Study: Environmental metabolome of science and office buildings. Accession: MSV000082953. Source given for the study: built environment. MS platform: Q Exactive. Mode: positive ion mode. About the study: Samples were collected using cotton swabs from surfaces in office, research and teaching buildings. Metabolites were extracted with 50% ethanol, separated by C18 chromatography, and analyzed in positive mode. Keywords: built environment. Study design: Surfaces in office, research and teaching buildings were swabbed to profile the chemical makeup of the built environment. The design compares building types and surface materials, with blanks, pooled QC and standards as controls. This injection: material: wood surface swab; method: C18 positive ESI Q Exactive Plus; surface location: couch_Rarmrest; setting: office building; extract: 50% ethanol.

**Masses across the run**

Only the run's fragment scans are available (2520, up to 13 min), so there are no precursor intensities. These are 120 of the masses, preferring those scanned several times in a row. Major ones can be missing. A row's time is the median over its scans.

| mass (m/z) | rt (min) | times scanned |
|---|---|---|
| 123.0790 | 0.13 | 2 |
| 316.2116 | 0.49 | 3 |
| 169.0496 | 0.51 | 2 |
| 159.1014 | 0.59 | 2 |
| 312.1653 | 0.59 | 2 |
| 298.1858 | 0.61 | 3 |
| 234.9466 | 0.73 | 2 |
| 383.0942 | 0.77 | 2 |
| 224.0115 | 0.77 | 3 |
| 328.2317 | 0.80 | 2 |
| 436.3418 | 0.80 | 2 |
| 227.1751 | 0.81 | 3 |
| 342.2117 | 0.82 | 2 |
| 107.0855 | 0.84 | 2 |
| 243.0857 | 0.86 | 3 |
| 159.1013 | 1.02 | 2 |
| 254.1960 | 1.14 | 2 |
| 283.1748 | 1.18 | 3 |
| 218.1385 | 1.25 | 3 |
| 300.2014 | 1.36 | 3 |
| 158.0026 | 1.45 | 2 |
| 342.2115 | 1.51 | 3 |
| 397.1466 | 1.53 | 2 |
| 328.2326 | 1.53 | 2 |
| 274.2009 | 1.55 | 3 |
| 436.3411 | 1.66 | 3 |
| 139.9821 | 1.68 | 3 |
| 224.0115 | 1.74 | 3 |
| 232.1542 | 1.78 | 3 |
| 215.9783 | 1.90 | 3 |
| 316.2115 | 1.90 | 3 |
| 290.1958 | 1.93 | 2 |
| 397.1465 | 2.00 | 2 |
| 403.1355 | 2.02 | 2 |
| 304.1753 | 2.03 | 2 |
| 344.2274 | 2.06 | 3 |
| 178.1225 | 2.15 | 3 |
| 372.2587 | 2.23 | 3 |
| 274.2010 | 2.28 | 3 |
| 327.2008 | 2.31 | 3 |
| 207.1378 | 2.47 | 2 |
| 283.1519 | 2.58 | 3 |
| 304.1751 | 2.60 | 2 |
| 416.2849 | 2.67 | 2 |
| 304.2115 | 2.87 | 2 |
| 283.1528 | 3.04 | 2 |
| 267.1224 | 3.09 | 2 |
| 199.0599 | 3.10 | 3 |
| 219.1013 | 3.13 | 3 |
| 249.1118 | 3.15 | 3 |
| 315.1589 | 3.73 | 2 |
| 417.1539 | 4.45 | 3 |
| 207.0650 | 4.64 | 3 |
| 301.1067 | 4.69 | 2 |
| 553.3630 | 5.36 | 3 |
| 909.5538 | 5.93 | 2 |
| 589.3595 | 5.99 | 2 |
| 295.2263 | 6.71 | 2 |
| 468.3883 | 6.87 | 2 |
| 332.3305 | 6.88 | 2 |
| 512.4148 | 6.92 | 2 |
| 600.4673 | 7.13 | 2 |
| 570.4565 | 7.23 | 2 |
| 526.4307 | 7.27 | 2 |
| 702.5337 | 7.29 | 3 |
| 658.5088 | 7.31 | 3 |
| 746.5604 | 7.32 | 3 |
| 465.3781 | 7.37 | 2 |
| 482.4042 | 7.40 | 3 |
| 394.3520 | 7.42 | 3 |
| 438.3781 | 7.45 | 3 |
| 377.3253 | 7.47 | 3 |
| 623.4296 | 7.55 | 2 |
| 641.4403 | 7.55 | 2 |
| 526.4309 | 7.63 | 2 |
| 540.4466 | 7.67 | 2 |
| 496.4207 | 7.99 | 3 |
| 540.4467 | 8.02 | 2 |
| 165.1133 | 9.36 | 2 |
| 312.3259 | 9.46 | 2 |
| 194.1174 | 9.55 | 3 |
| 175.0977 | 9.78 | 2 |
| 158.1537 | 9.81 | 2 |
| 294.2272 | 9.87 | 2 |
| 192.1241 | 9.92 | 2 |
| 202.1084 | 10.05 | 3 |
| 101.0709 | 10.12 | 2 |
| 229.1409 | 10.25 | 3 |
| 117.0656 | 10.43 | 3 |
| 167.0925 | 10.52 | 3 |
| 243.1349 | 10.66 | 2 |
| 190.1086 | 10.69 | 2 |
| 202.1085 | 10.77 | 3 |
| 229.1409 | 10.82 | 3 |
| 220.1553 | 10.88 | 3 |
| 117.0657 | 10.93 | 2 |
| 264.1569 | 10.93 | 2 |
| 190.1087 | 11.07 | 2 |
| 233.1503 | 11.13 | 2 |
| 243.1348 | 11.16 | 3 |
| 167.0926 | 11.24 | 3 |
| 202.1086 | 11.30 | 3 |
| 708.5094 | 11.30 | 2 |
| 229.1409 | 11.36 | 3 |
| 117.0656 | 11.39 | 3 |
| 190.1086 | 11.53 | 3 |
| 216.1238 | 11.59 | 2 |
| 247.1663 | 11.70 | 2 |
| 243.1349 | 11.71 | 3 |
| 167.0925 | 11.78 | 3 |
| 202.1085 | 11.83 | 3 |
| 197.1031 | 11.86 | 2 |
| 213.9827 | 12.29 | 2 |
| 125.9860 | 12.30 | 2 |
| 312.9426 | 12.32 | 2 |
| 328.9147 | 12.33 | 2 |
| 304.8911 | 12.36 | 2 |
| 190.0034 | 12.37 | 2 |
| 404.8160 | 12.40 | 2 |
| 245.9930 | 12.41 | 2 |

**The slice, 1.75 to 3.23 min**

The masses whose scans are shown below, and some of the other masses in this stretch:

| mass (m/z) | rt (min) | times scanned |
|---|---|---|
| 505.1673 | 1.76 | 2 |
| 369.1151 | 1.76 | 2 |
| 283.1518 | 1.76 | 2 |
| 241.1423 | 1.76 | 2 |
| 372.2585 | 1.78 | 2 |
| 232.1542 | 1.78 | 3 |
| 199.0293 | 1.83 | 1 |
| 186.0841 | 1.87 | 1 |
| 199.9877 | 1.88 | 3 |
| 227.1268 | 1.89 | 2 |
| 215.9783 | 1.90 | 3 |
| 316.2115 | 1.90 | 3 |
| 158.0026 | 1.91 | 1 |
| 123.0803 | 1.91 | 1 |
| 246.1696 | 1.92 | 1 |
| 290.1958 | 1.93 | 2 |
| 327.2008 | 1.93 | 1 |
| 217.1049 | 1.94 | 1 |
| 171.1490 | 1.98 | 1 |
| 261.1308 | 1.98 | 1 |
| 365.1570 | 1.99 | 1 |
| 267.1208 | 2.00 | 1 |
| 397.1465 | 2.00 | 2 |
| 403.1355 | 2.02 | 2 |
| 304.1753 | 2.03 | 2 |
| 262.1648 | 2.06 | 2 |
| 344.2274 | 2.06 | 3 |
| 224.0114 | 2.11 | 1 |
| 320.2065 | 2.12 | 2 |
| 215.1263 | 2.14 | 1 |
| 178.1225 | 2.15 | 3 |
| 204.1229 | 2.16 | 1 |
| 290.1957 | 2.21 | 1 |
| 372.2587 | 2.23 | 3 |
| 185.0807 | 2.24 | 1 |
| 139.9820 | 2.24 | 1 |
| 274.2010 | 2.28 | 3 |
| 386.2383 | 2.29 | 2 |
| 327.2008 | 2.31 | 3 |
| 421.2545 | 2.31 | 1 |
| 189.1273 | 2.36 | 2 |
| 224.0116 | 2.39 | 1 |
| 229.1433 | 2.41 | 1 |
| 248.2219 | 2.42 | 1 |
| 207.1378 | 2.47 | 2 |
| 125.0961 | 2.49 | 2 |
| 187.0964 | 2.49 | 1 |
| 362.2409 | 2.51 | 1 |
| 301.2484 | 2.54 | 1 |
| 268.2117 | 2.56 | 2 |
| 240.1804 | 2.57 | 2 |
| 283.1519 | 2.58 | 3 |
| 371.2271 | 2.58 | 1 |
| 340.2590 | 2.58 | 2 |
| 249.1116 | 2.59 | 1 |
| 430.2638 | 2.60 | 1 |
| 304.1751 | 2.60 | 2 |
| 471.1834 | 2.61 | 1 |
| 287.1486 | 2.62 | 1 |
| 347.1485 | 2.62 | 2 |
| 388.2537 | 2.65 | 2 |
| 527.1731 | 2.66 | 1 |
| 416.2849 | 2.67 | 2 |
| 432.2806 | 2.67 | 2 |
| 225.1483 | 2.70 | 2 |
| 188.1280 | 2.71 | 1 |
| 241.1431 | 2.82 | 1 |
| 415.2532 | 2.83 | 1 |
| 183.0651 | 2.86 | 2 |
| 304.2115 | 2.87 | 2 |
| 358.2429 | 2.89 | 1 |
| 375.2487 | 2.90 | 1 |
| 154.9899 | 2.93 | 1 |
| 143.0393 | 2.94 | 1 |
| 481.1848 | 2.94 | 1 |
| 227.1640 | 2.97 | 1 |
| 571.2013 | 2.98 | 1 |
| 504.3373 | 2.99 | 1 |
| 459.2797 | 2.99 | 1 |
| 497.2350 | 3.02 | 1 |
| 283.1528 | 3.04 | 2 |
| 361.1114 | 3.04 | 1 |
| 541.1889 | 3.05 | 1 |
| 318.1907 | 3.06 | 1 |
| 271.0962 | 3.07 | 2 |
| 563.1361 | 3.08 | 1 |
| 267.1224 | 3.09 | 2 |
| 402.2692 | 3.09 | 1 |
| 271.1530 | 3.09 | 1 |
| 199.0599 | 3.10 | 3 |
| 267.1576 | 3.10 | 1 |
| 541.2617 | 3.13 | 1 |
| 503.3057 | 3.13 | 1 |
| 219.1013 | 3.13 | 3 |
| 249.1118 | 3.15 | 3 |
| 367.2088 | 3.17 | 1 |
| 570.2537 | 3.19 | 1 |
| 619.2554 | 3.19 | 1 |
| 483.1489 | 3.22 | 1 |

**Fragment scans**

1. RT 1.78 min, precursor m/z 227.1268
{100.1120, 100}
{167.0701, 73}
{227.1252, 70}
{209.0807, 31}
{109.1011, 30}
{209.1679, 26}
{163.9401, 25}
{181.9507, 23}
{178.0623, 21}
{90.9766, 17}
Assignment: Small ions: 167.0701 C9H11O3+, 109.1011 C8H13+. Formula: undetermined. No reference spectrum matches.

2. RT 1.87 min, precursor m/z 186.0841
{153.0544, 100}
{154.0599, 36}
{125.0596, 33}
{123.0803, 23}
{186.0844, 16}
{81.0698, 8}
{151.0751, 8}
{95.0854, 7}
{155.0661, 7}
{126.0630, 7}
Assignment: C9H13O4+; most likely C9H12O4 as [M+H]+. No structure assigned. The selected precursor is its M+1 isotope peak. Confidence 0.91.

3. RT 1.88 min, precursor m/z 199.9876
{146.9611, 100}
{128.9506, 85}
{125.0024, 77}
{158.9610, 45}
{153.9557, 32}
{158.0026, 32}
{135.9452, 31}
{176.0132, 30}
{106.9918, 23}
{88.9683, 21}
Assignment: Probably not a sample metabolite as such: iron adduct ion, FeC5H8N2O3+. Confidence 0.95.

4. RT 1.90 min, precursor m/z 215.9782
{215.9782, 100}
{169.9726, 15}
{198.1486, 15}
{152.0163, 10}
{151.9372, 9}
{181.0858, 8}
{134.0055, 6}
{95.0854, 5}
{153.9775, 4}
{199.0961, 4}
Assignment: Likely 2-Benzothiazolesulfonic acid, O=S(=O)(O)c1nc2ccccc2s1 or a close isomer (C7H5NO3S2, [M+H]+).

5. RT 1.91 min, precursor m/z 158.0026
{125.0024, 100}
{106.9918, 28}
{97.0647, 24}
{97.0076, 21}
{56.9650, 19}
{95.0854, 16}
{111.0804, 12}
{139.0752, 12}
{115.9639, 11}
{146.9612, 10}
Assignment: Formula: undetermined. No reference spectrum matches.

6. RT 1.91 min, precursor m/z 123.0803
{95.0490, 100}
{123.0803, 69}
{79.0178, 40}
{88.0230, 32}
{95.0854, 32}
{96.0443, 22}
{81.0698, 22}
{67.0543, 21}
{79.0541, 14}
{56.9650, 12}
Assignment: C8H11O+; most likely C8H10O as [M+H]+. No structure assigned. Confidence 0.89.
Peak formulas, by exact mass:
67.0543 = C5H7+ (C3H4O lost)
79.0178 = C5H3O+ (C3H8 lost)
79.0541 = C6H7+ (C2H4O lost)
81.0698 = C6H9+ (C2H2O lost)
95.0490 = C6H7O+ (C2H4 lost)
95.0854 = C7H11+ (CO lost)
123.0803 = C8H11O+ (precursor)

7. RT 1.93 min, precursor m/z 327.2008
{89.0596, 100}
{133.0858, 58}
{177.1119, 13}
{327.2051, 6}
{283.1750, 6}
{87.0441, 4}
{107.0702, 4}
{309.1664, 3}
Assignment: heptaethylene glycol, OCCOCCOCCOCCOCCOCCOCCO; C14H30O8, [M+H]+. No standard was run. Confidence 0.98. Likely class: Organooxygen compounds.
Peak formulas, by exact mass:
89.0596 = C4H9O2+ (piece *CCOCCO)
133.0858 = C6H13O3+ (piece *CCOCCOCCO)
177.1119 = C8H17O4+ (piece *CCOCCOCCOCCO)
283.1750 = C12H27O7+ (C2H4O lost)
Chance of each structure for C14H30O8 [M+H]+:
heptaethylene glycol, OCCOCCOCCOCCOCCOCCOCCO, p=98%
none of these, p=2%

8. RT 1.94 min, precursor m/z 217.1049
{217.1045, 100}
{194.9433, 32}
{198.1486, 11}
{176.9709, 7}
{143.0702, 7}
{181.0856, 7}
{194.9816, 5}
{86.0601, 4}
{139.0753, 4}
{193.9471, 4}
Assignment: Ion formula probably C9H14N4NaO+. A better scan would help confirm this.

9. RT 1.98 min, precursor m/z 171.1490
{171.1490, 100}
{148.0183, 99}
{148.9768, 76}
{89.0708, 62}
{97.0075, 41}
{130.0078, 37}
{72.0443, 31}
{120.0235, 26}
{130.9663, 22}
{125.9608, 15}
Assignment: Ion formula C9H19N2O+; adduct and structure open. A better scan would help confirm this. Much of the strong signal is not assigned to this ion.

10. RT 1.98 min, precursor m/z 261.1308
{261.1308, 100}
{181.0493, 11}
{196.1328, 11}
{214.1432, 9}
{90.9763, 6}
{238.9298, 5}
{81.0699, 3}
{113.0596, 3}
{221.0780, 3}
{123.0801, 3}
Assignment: Ion formula C10H22NaO6+; adduct and structure open. This ion alone may not settle the call.

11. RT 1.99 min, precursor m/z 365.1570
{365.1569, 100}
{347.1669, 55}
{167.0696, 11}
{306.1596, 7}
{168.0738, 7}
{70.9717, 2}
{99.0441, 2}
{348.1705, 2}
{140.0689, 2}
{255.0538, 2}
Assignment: Comes out with scan 7, and together they fit one molecule, C14H30O8, as [M+H]+ there and [M+K]+ here. That would make the ion C14H30KO8+.

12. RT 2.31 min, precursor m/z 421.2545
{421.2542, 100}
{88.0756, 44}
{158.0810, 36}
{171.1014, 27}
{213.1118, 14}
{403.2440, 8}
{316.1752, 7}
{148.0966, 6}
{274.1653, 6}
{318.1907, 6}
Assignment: Ion C19H37N2O8+; neutral C19H36N2O8, RDBE 3; structure open.
Peak formulas, by exact mass:
88.0756 = C4H10NO+
148.0966 = C6H14NO3+
158.0810 = C7H12NO3+
171.1014 = C9H15O3+
213.1118 = C11H17O4+
274.1653 = C13H24NO5+
316.1752 = C15H26NO6+
318.1907 = C15H28NO6+
403.2440 = C19H35N2O7+ (H2O lost)
421.2542 = C19H37N2O8+ (precursor)

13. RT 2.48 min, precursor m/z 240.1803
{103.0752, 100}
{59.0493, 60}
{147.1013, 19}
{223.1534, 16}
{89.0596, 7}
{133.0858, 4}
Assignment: Tetraglyme, COCCOCCOCCOCCOC; C10H22O5, [M+NH4]+. No standard was run. Confidence 0.98. Likely class: Organooxygen compounds.
Peak formulas, by exact mass:
59.0493 = C3H7O+
89.0596 = C4H9O2+ (piece *COCCOC)
103.0752 = C5H11O2+ (piece *CCOCCOC)
147.1013 = C7H15O3+ (piece *CCOCCOCCOC)
223.1534 = C10H23O5+ (NH3 lost)
Chance of each structure for C10H22O5 [M+NH4]+:
Tetraglyme, COCCOCCOCCOCCOC, p=98%
none of these, p=2%

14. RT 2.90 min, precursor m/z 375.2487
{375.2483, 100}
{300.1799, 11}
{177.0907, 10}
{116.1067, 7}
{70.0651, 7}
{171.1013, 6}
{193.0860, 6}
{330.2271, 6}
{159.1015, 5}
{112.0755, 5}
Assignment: Ion formula probably C18H35N2O6+. This ion alone may not settle the call. Confidence 0.53.
Peak formulas, by exact mass:
70.0651 = C4H8N+
112.0755 = C6H10NO+
116.1067 = C6H14NO+
159.1015 = C8H15O3+
171.1013 = C9H15O3+
177.0907 = C11H13O2+
193.0860 = C11H13O3+
300.1799 = C15H26NO5+ (C3H9NO lost)
330.2271 = C17H32NO5+ (CH3NO lost)
375.2483 = C18H35N2O6+ (precursor)

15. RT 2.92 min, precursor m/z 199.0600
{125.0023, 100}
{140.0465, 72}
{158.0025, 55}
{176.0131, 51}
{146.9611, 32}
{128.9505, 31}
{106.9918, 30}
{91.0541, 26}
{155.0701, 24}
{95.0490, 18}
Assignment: C9H11O5+; most likely C9H10O5 as [M+H]+. No structure assigned.

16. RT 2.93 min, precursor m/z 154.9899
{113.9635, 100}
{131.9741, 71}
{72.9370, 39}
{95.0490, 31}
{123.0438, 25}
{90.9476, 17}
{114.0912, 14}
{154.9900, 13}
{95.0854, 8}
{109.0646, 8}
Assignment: Probably not a sample metabolite as such: iron adduct ion, FeC4H7N2O+. Confidence 0.89.

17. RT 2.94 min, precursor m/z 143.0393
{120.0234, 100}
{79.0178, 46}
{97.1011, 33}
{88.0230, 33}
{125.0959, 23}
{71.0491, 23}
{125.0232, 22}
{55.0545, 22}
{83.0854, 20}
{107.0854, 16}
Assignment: Small ions: 71.0491 C4H7O+, 55.0545 C4H7+. Formula: undetermined. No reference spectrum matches.

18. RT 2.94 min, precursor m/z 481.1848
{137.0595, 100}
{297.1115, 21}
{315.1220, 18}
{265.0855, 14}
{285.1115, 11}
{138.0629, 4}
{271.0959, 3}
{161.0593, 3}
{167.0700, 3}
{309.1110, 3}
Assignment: Ion formula probably C27H29O8+. Confidence 0.86.
Peak formulas, by exact mass:
137.0595 = C8H9O2+
265.0855 = C17H13O3+
285.1115 = C17H17O4+
297.1115 = C18H17O4+
315.1220 = C18H19O5+

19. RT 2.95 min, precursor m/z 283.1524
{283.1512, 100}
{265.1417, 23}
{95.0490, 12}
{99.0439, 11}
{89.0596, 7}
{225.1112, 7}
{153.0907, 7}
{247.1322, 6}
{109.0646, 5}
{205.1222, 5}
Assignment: Losses from the precursor: H2O to 265.1417, 2 H2O to 247.1322. Small ions: 109.0646 C7H9O+, 99.0439 C5H7O2+, 95.0490 C6H7O+, 89.0596 C4H9O2+. Formula: undetermined. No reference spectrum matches.

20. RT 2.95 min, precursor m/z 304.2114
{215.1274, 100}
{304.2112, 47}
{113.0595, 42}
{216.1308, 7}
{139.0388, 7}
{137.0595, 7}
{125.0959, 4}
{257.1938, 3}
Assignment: C15H30NO5+; most likely C15H26O5 as [M+NH4]+. No structure assigned. A better scan would help confirm this. Confidence 0.77.
Peak formulas, by exact mass:
113.0595 = C6H9O2+
125.0959 = C8H13O+
137.0595 = C8H9O2+
139.0388 = C7H7O3+
215.1274 = C11H19O4+ (C4H11NO lost)
304.2112 = C15H30NO5+ (precursor)

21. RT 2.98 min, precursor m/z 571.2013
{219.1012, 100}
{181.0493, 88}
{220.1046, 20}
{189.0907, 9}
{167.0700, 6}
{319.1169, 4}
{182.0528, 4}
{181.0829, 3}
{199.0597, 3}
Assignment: C26H35O14+; most likely C26H34O14 as [M+H]+. No structure assigned. Confidence 0.85.
Peak formulas, by exact mass:
167.0700 = C9H11O3+
181.0493 = C9H9O4+
189.0907 = C12H13O2+
219.1012 = C13H15O3+
319.1169 = C17H19O6+

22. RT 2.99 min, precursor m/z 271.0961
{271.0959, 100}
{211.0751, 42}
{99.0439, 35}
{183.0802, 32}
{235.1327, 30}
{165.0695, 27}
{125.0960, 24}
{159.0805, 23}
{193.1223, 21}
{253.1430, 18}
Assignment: Ion formula C16H15O4+; adduct and structure open. A better scan would help confirm this. Confidence 0.98.
Peak formulas, by exact mass:
99.0439 = C5H7O2+
159.0805 = C11H11O+
165.0695 = C13H9+
183.0802 = C13H11O+ (C3H4O3 lost)
211.0751 = C14H11O2+ (C2H4O2 lost)
271.0959 = C16H15O4+ (precursor)

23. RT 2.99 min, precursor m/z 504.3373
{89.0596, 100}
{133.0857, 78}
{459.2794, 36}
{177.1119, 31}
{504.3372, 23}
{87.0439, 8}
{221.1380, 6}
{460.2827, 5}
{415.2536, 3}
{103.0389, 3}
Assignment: [M+NH4]+ of C22H46O11; best candidate, uncertain: CCOCCOCCOCCOCCOCCOCCOCCOCCOCCOCCO. Confidence 0.64. Likely class: Organooxygen compounds.
Peak formulas, by exact mass:
87.0439 = C4H7O2+
89.0596 = C4H9O2+
133.0857 = C6H13O3+
177.1119 = C8H17O4+
221.1380 = C10H21O5+
459.2794 = C20H43O11+ (C2H7N lost)
504.3372 = C22H50NO11+ (precursor)
Chance of each structure for C22H46O11 [M+NH4]+:
CCOCCOCCOCCOCCOCCOCCOCCOCCOCCOCCO, p=64%
OCCOCCOCCOCCOCCCCOCCOCCOCCOCCOCCO, p=3%
none of these, p=33%

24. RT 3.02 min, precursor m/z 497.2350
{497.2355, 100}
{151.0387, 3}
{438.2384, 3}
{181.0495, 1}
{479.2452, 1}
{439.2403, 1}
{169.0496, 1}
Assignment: [M+K]+ of C20H42O11, probably decaethylene glycol, OCCOCCOCCOCCOCCOCCOCCOCCOCCOCCO. Confidence 0.83. Likely class: Organooxygen compounds. This ion alone may not settle the call.
Peak formulas, by exact mass:
151.0387 = C8H7O3+
169.0496 = C8H9O4+
181.0495 = C9H9O4+
497.2355 = C20H42KO11+ (precursor)

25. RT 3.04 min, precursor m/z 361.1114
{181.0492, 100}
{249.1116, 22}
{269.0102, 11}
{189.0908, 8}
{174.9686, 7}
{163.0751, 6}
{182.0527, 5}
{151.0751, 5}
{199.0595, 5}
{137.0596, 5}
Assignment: [M+H]+ of C15H20O10; a weak lead is COc1cc(C(=O)OCC2OC(O)C(O)C(O)C2O)cc(OC)c1O or something close to it. Confidence 0.51.
Peak formulas, by exact mass:
137.0596 = C8H9O2+
151.0751 = C9H11O2+
163.0751 = C10H11O2+
181.0492 = C9H9O4+
189.0908 = C12H13O2+
199.0595 = C9H11O5+
249.1116 = C14H17O4+
Chance of each structure for C15H20O10 [M+H]+:
COc1cc(C(=O)OCC2OC(O)C(O)C(O)C2O)cc(OC)c1O, p=35%
none of these, p=65%

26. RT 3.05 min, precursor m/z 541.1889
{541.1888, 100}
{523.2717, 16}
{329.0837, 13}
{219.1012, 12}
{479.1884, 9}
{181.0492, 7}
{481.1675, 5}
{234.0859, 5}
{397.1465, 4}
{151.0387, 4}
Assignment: C23H34NaO13+; most likely C23H34O13 as [M+Na]+. No structure assigned. Confidence 0.99. Likely class: Saccharolipids.
Peak formulas, by exact mass:
151.0387 = C8H7O3+
181.0492 = C9H9O4+
219.1012 = C13H15O3+
234.0859 = C11H15NaO4+•
329.0837 = C12H18NaO9+
397.1465 = C17H26NaO9+
479.1884 = C22H32NaO10+ (CH2O3 lost)
481.1675 = C21H30NaO11+ (C2H4O2 lost)
541.1888 = C23H34NaO13+ (precursor)

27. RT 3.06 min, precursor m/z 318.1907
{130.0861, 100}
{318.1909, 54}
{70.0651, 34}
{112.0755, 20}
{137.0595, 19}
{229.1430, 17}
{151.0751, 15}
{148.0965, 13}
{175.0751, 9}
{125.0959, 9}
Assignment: C15H28NO6+; most likely C15H27NO6 as [M+H]+. No structure assigned. Confidence 0.93.
Peak formulas, by exact mass:
70.0651 = C4H8N+
112.0755 = C6H10NO+
125.0959 = C8H13O+
130.0861 = C6H12NO2+
137.0595 = C8H9O2+
148.0965 = C6H14NO3+
151.0751 = C9H11O2+
229.1430 = C12H21O4+ (C3H7NO2 lost)
318.1909 = C15H28NO6+ (precursor)

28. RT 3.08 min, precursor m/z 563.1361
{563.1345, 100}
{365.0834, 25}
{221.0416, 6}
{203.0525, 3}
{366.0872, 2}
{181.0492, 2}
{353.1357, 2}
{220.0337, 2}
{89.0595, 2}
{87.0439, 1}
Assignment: [M+Na]+ of C24H28O14; a weak lead is COc1cc(C(=O)OCC2OC(Oc3c(OC)cc(C(=O)O)cc3OC)C(O)C(O)C2O)cc(OC)c1O or something close to it. Confidence 0.52.
Peak formulas, by exact mass:
87.0439 = C4H7O2+
89.0595 = C4H9O2+
181.0492 = C9H9O4+
203.0525 = C6H12NaO6+
221.0416 = C9H10NaO5+
353.1357 = C19H22NaO5+
365.0834 = C15H18NaO9+
563.1345 = C24H28NaO14+ (precursor)
Chance of each structure for C24H28O14 [M+Na]+:
COc1cc(C(=O)OCC2OC(Oc3c(OC)cc(C(=O)O)cc3OC)C(O)C(O)C2O)cc(OC)c1O, p=38%
COc1cc(C(=O)OCC2OC(OC(=O)c3cc(OC)c(O)c(OC)c3)C(O)C(O)C2O)cc(OC)c1O, p=21%
none of these, p=41%

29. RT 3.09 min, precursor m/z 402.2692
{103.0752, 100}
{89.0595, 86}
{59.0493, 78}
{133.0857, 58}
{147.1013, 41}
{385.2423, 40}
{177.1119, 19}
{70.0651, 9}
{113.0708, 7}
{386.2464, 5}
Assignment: [M+NH4]+ of C17H36O9; best candidate, uncertain: COCCOCCOCCOCCOCCOCCOCCOCCO. Confidence 0.69. Likely class: Organooxygen compounds.
Peak formulas, by exact mass:
59.0493 = C3H7O+
89.0595 = C4H9O2+
103.0752 = C5H11O2+
133.0857 = C6H13O3+
147.1013 = C7H15O3+
177.1119 = C8H17O4+
385.2423 = C17H37O9+ (NH3 lost)
Chance of each structure for C17H36O9 [M+NH4]+:
COCCOCCOCCOCCOCCOCCOCCOCCO, p=69%
none of these, p=31%

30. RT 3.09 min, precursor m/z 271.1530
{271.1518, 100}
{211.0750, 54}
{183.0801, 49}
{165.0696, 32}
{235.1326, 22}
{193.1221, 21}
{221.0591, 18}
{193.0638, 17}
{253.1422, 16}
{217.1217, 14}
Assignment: Losses from the precursor: H2O to 253.1422, 2 H2O to 235.1326, 3 H2O to 217.1217. Formula: undetermined. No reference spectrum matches.

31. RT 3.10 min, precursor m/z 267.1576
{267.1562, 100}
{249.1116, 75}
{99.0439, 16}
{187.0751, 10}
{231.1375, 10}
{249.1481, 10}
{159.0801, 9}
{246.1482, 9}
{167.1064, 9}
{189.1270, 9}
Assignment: Losses from the precursor: H2O to 249.1481, 2 H2O to 231.1375. Small ions: 99.0439 C5H7O2+. Formula: undetermined. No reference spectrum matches.

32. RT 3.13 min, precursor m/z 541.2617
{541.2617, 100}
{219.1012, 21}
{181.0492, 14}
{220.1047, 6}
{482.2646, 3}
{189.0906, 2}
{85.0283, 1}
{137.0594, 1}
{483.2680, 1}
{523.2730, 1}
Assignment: [M+K]+ of C22H46O12, probably undecaethylene glycol, OCCOCCOCCOCCOCCOCCOCCOCCOCCOCCOCCO. Confidence 0.88. Likely class: Organooxygen compounds. This ion alone may not settle the call.
Peak formulas, by exact mass:
85.0283 = C4H5O2+
137.0594 = C8H9O2+
181.0492 = C9H9O4+
189.0906 = C12H13O2+
219.1012 = C13H15O3+
541.2617 = C22H46KO12+ (precursor)

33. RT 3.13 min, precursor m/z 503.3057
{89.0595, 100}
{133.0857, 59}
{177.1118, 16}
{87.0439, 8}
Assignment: Comes out with scan 32, and together they fit one molecule, C22H46O12, as [M+K]+ there and [M+H]+ here. Level 2: undecaethylene glycol | C22H46O12 | [M+H]+ | OCCOCCOCCOCCOCCOCCOCCOCCOCCOCCOCCO.
Peak formulas, by exact mass:
87.0439 = C4H7O2+
89.0595 = C4H9O2+ (piece *CCOCCO)
133.0857 = C6H13O3+ (piece *CCOCCOCCO)
177.1118 = C8H17O4+ (piece *CCOCCOCCOCCO)

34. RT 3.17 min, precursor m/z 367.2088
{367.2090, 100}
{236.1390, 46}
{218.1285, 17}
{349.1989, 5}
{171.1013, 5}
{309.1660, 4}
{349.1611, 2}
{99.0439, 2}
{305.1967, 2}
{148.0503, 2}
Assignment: [M+Na]+ of C18H32O6; a weak lead is delta14-9-PhytoF, CCC(O)C=CC(O)C1CC(O)C(CCCCCCCC(=O)O)O1 or something close to it. Confidence 0.56.
Peak formulas, by exact mass:
99.0439 = C5H7O2+
171.1013 = C9H15O3+
309.1660 = C15H26NaO5+ (C3H6O lost)
349.1989 = C18H30NaO5+ (H2O lost)
367.2090 = C18H32NaO6+ (precursor)
Chance of each structure for C18H32O6 [M+Na]+:
delta14-9-PhytoF, CCC(O)C=CC(O)C1CC(O)C(CCCCCCCC(=O)O)O1, p=14%
delta10-13-PhytoF, CCC1OC(C(O)C=CC(O)CCCCCCCC(=O)O)CC1O, p=6%
delta14-10-PhytoF, CCC(O)C=CC1OC(C(O)CCCCCCCC(=O)O)CC1O, p=6%
FA 18:2+4O, CCC(O)C1CC(O)C(C=CC(O)CCCCCCCC(=O)O)O1, p=6%
CCC(O)C1CC(O)C(CC=CCC(O)CCCCCC(=O)O)O1, p=5%
none of these, p=63%

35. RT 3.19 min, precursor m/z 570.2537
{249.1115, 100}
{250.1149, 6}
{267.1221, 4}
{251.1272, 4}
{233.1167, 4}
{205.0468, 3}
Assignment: C27H40NO12+; most likely C27H36O12 as [M+NH4]+. No structure assigned. Confidence 1.00. Likely class: Lignan glycosides.
Peak formulas, by exact mass:
249.1115 = C14H17O4+
267.1221 = C14H19O5+

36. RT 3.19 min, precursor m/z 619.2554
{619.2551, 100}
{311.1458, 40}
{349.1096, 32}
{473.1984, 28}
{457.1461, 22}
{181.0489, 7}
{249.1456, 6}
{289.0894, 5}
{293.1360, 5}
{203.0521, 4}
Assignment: C26H44NaO15+; most likely C26H44O15 as [M+Na]+. No structure assigned. Confidence 0.93.
Peak formulas, by exact mass:
181.0489 = C9H9O4+
203.0521 = C6H12NaO6+
249.1456 = C13H22NaO3+
289.0894 = C10H18NaO8+
293.1360 = C14H22NaO5+
311.1458 = C14H24NaO6+
349.1096 = C12H22NaO10+
473.1984 = C20H34NaO11+
619.2551 = C26H44NaO15+ (precursor)

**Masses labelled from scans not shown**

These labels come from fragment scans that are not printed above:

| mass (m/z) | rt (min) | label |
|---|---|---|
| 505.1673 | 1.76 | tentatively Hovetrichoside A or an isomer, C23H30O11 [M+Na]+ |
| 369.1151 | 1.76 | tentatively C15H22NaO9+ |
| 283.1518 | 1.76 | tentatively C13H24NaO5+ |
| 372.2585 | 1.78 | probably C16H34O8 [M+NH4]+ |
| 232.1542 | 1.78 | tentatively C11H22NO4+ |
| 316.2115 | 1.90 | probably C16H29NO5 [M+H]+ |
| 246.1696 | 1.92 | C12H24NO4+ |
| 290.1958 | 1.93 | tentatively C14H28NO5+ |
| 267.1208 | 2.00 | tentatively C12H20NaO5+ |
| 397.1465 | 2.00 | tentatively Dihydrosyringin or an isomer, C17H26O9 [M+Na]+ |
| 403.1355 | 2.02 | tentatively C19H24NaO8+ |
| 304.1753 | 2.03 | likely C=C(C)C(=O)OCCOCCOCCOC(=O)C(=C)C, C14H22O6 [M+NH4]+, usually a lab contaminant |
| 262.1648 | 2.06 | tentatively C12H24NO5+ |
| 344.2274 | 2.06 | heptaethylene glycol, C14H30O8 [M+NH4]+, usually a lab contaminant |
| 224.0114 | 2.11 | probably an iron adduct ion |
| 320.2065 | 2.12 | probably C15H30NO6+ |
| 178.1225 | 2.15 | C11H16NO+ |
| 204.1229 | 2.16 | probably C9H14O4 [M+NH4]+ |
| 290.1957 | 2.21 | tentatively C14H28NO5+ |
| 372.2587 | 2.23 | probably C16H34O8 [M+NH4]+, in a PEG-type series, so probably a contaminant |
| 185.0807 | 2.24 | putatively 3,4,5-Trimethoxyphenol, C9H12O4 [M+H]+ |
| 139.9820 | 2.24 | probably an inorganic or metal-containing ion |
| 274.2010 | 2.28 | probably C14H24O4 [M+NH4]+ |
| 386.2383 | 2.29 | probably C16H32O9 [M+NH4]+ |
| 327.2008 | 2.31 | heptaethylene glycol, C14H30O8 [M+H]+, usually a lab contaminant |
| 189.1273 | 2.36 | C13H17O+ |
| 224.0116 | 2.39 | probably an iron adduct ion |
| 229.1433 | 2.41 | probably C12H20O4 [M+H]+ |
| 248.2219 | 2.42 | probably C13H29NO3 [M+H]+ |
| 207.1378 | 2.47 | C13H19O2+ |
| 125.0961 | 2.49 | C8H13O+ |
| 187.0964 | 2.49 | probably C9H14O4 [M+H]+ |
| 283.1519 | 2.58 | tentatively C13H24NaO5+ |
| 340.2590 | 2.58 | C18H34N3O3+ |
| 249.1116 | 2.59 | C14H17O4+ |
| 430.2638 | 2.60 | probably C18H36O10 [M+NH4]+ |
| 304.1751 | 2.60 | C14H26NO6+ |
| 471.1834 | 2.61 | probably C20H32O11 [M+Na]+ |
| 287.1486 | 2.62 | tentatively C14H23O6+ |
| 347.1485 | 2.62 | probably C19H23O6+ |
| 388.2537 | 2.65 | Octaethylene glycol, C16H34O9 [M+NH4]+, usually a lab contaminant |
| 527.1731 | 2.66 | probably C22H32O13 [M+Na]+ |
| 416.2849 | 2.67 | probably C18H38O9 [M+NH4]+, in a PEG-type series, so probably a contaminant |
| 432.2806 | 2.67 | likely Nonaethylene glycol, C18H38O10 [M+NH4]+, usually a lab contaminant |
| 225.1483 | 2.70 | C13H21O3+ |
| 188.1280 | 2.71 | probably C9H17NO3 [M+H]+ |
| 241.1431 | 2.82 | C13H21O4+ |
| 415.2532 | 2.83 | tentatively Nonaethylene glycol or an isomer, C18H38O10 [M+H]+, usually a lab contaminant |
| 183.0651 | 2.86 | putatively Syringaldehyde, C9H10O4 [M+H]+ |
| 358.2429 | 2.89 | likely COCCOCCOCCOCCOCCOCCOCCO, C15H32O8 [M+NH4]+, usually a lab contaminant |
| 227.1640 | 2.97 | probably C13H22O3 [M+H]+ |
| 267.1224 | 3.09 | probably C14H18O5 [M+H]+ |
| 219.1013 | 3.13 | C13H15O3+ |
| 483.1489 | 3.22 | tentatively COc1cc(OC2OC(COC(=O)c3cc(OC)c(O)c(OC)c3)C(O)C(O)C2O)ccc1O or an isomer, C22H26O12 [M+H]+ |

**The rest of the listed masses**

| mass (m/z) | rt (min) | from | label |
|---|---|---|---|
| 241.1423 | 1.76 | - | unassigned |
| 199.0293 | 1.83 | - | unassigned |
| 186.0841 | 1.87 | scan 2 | perhaps an isotope peak of C9H13O4+ |
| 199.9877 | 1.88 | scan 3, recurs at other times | probably an iron adduct ion (perhaps background, or a peak's tail) |
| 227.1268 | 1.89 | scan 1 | unassigned |
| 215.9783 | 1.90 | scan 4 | likely 2-Benzothiazolesulfonic acid or an isomer, C7H5NO3S2 [M+H]+, usually a lab contaminant |
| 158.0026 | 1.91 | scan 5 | unassigned |
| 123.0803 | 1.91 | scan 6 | probably C8H10O [M+H]+ |
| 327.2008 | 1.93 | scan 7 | heptaethylene glycol, C14H30O8 [M+H]+, usually a lab contaminant |
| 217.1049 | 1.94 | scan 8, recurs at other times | tentatively C9H14N4NaO+ (perhaps background, or a peak's tail) |
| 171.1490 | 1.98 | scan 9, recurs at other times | probably C9H19N2O+ (the spectrum may be mixed) (perhaps background, or a peak's tail) |
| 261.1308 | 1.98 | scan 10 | probably C10H22NaO6+ |
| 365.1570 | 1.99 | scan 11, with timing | probably [M+K]+ of the molecule that gives 327.2008 (heptaethylene glycol), usually a lab contaminant |
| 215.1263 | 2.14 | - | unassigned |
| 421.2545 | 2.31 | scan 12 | C19H37N2O8+ |
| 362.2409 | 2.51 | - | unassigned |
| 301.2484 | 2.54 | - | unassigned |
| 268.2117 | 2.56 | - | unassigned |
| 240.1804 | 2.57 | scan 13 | Tetraglyme, C10H22O5 [M+NH4]+, usually a lab contaminant |
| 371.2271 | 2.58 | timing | probably [M+H]+ of the molecule that gives 388.2537 (Octaethylene glycol), usually a lab contaminant |
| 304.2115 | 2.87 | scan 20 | probably C15H26O5 [M+NH4]+ |
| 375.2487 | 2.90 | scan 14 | tentatively C18H35N2O6+ |
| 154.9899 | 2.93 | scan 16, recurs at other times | probably an iron adduct ion (perhaps background, or a peak's tail) |
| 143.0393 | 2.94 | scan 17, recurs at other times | unassigned (perhaps background, or a peak's tail) |
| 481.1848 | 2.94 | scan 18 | tentatively C27H29O8+ |
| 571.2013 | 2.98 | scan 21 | probably C26H34O14 [M+H]+ |
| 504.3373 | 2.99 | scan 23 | tentatively CCOCCOCCOCCOCCOCCOCCOCCOCCOCCOCCO, C22H46O11 [M+NH4]+, usually a lab contaminant |
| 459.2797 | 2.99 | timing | probably [M+H]+ of the molecule that gives 497.2350 (likely decaethylene glycol), usually a lab contaminant |
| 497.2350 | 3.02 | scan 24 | likely decaethylene glycol, C20H42O11 [M+K]+, usually a lab contaminant |
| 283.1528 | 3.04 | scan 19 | unassigned |
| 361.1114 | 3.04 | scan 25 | tentatively COc1cc(C(=O)OCC2OC(O)C(O)C(O)C2O)cc(OC)c1O or an isomer, C15H20O10 [M+H]+ |
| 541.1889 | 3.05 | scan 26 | probably C23H34O13 [M+Na]+ |
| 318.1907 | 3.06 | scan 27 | probably C15H27NO6 [M+H]+ |
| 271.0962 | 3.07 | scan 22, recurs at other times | probably C16H15O4+ (perhaps background, or a peak's tail) |
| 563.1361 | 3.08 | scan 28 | tentatively COc1cc(C(=O)OCC2OC(Oc3c(OC)cc(C(=O)O)cc3OC)C(O)C(O)C2O)cc(OC)c1O or an isomer, C24H28O14 [M+Na]+ |
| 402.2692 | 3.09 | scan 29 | tentatively COCCOCCOCCOCCOCCOCCOCCOCCO, C17H36O9 [M+NH4]+, usually a lab contaminant |
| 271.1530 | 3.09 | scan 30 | unassigned |
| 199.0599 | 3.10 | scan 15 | probably C9H10O5 [M+H]+ |
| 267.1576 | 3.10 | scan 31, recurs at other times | unassigned (perhaps background, or a peak's tail) |
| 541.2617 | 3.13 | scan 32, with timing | probably [M+K]+ of the molecule that gives 503.3057 (putatively undecaethylene glycol), usually a lab contaminant |
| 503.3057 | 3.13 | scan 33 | putatively undecaethylene glycol, C22H46O12 [M+H]+, usually a lab contaminant |
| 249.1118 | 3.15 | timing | probably [M+H-H2O]+ of the molecule that gives 267.1224 (C14H18O5) |
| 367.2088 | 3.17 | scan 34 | tentatively delta14-9-PhytoF or an isomer, C18H32O6 [M+Na]+ |
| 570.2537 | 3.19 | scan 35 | probably C27H36O12 [M+NH4]+ |
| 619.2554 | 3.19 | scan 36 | probably C26H44O15 [M+Na]+ |

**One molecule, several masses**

- At 1.93 min, 2 masses probably come from one molecule, heptaethylene glycol (C14H30O8), usually a lab contaminant: 327.2008 [M+H]+ and 365.1570 [M+K]+.
- At 2.65 min, 2 masses probably come from one molecule, Octaethylene glycol (C16H34O9), usually a lab contaminant: 388.2537 [M+NH4]+ and 371.2271 [M+H]+.
- At 3.02 min, 2 masses probably come from one molecule, likely decaethylene glycol (C20H42O11), usually a lab contaminant: 497.2350 [M+K]+ and 459.2797 [M+H]+.
- At 3.09 min, 2 masses probably come from one molecule, C14H18O5: 267.1224 [M+H]+ and 249.1118 [M+H-H2O]+.
- At 3.13 min, 2 masses probably come from one molecule, putatively undecaethylene glycol (C22H46O12), usually a lab contaminant: 503.3057 [M+H]+ and 541.2617 [M+K]+.